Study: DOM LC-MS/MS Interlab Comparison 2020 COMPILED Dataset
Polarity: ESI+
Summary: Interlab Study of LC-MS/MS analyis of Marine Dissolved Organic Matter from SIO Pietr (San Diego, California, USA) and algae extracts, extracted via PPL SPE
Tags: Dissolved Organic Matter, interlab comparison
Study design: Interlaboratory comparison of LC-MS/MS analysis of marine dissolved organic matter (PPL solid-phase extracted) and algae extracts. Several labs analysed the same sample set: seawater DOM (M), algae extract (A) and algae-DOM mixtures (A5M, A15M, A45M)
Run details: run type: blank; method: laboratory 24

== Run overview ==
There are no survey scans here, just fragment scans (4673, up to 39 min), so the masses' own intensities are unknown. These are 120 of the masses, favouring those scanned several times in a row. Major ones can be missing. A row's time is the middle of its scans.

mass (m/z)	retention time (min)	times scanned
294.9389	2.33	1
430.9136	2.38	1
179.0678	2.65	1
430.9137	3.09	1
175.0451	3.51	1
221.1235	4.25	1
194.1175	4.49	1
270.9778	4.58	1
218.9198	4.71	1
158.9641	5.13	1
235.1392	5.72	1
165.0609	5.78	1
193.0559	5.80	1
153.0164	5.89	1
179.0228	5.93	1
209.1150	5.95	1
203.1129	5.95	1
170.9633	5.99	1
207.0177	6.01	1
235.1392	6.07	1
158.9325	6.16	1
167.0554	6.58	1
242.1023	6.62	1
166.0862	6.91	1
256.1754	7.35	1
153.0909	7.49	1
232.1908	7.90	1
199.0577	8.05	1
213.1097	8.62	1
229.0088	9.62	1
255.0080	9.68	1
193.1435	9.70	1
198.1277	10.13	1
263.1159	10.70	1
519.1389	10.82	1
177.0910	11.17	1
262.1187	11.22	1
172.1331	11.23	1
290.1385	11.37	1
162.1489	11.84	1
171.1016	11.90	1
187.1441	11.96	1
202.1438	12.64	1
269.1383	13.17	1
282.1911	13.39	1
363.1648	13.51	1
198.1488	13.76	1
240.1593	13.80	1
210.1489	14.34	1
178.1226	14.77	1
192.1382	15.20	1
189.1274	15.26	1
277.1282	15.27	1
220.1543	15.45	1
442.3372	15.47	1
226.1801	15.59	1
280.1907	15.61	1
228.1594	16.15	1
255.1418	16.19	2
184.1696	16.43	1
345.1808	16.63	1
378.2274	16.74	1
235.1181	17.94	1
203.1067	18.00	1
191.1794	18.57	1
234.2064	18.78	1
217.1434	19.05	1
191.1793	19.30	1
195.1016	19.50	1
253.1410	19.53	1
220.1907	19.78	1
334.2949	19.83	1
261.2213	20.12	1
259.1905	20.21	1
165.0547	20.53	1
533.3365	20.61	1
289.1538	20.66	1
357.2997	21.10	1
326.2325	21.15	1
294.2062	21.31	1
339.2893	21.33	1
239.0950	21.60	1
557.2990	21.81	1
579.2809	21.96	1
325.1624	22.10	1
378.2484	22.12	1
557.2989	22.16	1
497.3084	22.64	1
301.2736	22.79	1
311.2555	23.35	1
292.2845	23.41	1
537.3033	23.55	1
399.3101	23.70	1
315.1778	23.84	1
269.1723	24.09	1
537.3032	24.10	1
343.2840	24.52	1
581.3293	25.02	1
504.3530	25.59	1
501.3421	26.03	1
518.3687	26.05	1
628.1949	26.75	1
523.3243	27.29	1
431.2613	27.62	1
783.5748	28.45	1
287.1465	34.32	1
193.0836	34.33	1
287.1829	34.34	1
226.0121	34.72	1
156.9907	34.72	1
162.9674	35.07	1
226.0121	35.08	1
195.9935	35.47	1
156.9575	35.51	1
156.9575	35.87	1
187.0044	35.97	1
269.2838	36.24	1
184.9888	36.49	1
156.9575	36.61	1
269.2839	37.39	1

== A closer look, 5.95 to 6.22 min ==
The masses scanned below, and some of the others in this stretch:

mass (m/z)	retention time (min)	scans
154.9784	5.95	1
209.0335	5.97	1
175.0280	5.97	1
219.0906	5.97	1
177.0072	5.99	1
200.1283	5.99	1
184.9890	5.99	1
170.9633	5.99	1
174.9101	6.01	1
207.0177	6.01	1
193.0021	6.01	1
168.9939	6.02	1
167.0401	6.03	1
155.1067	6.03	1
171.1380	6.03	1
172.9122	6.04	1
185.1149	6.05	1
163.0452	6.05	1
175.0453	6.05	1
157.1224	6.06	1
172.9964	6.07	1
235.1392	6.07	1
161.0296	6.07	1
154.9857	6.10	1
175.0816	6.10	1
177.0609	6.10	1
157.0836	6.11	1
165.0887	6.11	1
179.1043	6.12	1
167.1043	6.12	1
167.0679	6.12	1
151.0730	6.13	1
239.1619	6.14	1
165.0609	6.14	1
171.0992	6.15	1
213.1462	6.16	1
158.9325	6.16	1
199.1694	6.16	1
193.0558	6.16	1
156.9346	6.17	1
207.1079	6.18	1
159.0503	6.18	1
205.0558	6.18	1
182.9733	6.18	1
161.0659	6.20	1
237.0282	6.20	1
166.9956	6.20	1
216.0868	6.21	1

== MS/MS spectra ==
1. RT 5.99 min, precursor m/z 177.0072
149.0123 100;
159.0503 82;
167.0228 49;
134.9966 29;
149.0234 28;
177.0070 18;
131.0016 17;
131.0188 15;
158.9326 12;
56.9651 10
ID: Probably not a sample metabolite as such: calcium adduct ion, CaC4H9O5+. Confidence 0.89.

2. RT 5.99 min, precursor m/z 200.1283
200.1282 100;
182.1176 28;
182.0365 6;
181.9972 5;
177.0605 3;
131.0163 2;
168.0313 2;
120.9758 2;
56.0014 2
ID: Likely formula C10H17NO3 ([M+H]+, ion C10H18NO3+). Confidence 0.88.
Annotated peaks: 182.1176: C10H16NO2+ loss of H2O; 200.1282: precursor

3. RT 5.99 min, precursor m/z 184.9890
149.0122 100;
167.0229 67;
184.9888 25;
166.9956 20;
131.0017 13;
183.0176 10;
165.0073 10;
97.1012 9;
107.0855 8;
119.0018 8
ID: Losses from the precursor: HCl to 149.0122.

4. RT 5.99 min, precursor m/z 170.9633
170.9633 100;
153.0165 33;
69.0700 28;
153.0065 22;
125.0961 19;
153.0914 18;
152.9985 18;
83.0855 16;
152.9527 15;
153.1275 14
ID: Losses from the precursor: H2O to 152.9527.

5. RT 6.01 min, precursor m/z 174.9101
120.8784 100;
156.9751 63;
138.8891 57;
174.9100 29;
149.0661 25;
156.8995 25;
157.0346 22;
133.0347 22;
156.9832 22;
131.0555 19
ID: Losses from the precursor: H2O to 156.8995, 2 H2O to 138.8891, 3 H2O to 120.8784.

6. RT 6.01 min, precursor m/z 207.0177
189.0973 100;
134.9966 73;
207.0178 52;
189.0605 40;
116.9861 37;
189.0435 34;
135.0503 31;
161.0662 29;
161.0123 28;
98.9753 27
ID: Losses from the precursor: CH2O2 to 161.0123.

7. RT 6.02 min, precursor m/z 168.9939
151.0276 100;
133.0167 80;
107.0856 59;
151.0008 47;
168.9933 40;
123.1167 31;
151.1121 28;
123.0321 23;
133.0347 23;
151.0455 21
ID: Losses from the precursor: HCl to 133.0167.

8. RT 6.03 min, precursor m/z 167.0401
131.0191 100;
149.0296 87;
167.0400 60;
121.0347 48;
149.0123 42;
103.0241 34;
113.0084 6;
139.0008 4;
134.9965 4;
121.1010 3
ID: Losses from the precursor: H2O to 149.0296, 2 H2O to 131.0191, CH2O2 to 121.0347, CH2O2 + H2O to 103.0241.

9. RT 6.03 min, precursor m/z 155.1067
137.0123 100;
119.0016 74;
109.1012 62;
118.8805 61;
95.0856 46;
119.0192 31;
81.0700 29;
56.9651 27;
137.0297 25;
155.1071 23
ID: Likely formula C9H14O2 ([M+H]+, ion C9H15O2+).

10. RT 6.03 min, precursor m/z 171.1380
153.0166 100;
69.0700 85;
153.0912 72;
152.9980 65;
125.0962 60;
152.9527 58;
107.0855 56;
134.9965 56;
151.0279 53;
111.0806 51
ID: Composition C10H19O2+; not identified further.

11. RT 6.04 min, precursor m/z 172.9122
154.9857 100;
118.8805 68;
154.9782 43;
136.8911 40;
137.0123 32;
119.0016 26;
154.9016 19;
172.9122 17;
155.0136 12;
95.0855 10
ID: Losses from the precursor: H2O to 154.9016, 2 H2O to 136.8911, 3 H2O to 118.8805.

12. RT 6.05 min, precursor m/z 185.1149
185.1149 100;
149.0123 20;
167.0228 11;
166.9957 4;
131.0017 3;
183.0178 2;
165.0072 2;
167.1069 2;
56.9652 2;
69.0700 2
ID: Best ion formula, uncertain: C8H18NaO3+. A better scan would help confirm this.

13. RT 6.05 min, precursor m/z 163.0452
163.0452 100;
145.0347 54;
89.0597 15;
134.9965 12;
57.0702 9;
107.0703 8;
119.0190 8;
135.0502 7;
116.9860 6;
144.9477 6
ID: Losses from the precursor: H2O to 145.0347, CO to 135.0502.

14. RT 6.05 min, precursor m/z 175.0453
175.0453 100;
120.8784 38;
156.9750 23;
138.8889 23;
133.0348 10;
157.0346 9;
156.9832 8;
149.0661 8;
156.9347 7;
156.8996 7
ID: Losses from the precursor: H2O to 157.0346, C2H2O to 133.0348.

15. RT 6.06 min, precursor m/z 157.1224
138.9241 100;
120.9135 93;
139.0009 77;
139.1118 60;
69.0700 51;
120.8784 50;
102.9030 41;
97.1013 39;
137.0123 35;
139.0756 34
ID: Composition C9H17O2+; not identified further.

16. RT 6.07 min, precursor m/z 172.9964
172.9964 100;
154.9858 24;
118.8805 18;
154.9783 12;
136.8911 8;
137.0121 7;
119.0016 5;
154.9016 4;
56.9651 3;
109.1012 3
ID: Losses from the precursor: H2O to 154.9858.

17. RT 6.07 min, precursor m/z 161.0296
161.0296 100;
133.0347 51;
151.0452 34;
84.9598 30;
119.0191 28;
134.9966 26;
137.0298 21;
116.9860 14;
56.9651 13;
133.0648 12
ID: Losses from the precursor: CO to 133.0347, C2H2O to 119.0191.

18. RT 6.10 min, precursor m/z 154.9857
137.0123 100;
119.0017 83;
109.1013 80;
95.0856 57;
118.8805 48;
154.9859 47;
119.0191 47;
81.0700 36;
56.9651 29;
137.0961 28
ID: Unknown.

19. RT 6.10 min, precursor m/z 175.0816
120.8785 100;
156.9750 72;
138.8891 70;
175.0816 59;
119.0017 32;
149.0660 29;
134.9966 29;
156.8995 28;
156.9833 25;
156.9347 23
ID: No confident match or formula.

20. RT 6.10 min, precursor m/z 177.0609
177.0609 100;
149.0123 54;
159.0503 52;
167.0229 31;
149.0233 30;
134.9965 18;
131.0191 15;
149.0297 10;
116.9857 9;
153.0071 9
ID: Losses from the precursor: H2O to 159.0503, C2H4 to 149.0297, C2H6O to 131.0191.

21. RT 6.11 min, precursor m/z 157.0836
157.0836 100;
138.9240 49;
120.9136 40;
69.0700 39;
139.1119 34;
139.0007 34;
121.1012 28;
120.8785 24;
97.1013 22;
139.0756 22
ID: Best ion formula, uncertain: C6H14NaO3+. A better scan would help confirm this.

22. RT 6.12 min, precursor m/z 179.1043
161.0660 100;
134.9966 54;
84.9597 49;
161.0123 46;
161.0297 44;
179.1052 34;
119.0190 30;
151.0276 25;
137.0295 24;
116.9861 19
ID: Composition C9H16NaO2+; not identified further. This ion alone may not settle the call.

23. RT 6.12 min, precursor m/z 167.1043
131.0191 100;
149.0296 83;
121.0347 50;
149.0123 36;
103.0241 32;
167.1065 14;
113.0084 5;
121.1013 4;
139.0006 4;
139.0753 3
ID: Best ion formula, uncertain: C8H16NaO2+. This ion alone may not settle the call. Some main peaks are unassigned, so the spectrum may be mixed.

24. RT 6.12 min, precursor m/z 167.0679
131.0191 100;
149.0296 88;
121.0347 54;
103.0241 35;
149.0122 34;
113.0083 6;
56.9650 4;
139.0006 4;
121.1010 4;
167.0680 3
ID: Best ion formula, uncertain: C7H12NaO3+. This ion alone may not settle the call. Some main peaks are unassigned, so the spectrum may be mixed.

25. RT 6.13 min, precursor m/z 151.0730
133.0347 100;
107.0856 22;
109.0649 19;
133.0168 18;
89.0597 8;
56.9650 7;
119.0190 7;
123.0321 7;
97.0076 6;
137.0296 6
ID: Small ions: 109.0649 C7H9O+, 89.0597 C4H9O2+.

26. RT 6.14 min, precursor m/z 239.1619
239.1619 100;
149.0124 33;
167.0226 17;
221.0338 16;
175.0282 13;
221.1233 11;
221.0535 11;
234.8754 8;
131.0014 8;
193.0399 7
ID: Best ion formula, uncertain: C12H24NaO3+. This ion alone may not settle the call.

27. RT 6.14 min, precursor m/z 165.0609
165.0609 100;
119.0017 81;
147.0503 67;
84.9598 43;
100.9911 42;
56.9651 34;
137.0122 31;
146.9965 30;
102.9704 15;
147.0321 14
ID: Losses from the precursor: H2O to 147.0503.

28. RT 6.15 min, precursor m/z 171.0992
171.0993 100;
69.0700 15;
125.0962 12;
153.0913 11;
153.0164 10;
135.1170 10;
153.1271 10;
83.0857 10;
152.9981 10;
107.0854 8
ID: No annotation.

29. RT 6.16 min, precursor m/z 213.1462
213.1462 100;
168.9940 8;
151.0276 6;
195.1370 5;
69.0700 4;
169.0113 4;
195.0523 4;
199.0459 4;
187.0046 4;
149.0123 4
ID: Best ion formula, uncertain: C10H22NaO3+. This ion alone may not settle the call.

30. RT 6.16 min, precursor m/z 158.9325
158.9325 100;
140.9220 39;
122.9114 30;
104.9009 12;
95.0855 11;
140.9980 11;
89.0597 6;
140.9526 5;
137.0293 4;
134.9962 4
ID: Losses from the precursor: H2O to 140.9220, 2 H2O to 122.9114, 3 H2O to 104.9009.

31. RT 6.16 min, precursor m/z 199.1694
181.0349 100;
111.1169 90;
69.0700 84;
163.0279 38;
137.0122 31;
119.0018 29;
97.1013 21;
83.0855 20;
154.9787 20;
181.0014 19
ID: Best ion formula, uncertain: C12H23O2+.

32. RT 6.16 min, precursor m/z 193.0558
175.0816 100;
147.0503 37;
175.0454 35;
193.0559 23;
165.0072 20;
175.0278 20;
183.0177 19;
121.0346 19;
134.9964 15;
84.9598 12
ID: Losses from the precursor: H2O to 175.0454, CH2O2 to 147.0503.

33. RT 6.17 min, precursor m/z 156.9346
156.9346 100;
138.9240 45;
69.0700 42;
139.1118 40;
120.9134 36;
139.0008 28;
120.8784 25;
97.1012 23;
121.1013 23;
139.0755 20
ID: Losses from the precursor: H2O to 138.9240, 2 H2O to 120.9134.

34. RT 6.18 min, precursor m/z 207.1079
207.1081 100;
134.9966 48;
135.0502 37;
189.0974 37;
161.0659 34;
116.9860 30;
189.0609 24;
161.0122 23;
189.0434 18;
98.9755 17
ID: Losses from the precursor: H2O to 189.0974, C2H6O to 161.0659.

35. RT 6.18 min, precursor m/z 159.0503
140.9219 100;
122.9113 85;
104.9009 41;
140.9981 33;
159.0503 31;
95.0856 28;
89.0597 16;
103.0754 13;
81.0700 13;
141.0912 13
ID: Small ions: 89.0597 C4H9O2+. Commonly read as 89.0597 (polyethylene glycol unit), though other structures fit.

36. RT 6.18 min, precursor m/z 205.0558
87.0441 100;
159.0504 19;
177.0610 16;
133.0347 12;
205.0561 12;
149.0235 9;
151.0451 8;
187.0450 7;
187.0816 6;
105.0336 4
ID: Losses from the precursor: CO to 177.0610, CH2O2 to 159.0504.

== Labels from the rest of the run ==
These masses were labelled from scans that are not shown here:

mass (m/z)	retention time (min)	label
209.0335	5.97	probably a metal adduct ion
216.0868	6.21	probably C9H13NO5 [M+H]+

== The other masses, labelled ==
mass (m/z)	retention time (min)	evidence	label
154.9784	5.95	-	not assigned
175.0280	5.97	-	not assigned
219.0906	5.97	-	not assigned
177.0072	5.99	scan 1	probably a calcium adduct ion
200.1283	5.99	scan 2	probably C10H17NO3 [M+H]+
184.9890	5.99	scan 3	not assigned
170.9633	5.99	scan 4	not assigned
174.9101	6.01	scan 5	not assigned
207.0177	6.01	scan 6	not assigned
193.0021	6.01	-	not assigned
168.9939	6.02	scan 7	not assigned
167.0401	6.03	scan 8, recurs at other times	not assigned (perhaps background, or a peak's tail)
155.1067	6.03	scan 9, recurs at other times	probably C9H14O2 [M+H]+ (perhaps background, or a peak's tail)
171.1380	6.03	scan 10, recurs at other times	probably C10H19O2+ (perhaps background, or a peak's tail)
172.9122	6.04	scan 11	not assigned
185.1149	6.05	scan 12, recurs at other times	tentatively C8H18NaO3+ (perhaps background, or a peak's tail)
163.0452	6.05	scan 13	not assigned
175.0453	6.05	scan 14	not assigned
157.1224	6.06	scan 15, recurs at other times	probably C9H17O2+ (perhaps background, or a peak's tail)
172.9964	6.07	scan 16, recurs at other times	not assigned (perhaps background, or a peak's tail)
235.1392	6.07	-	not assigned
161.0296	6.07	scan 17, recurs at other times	not assigned (perhaps background, or a peak's tail)
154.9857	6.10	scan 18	not assigned
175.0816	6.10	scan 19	not assigned
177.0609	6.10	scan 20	not assigned
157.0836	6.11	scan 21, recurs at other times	tentatively C6H14NaO3+ (perhaps background, or a peak's tail)
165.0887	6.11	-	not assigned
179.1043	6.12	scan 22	probably C9H16NaO2+
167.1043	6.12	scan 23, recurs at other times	tentatively C8H16NaO2+ (the spectrum may be mixed) (perhaps background, or a peak's tail)
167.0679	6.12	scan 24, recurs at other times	tentatively C7H12NaO3+ (the spectrum may be mixed) (perhaps background, or a peak's tail)
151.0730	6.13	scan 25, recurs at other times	not assigned (perhaps background, or a peak's tail)
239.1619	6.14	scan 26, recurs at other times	tentatively C12H24NaO3+ (perhaps background, or a peak's tail)
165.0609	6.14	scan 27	not assigned
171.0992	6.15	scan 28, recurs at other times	not assigned (perhaps background, or a peak's tail)
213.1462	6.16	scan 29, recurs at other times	tentatively C10H22NaO3+ (perhaps background, or a peak's tail)
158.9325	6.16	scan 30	not assigned
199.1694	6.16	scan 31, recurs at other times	tentatively C12H23O2+ (perhaps background, or a peak's tail)
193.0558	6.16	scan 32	not assigned
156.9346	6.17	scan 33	not assigned
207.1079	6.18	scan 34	not assigned
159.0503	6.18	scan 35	not assigned
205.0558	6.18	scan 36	not assigned
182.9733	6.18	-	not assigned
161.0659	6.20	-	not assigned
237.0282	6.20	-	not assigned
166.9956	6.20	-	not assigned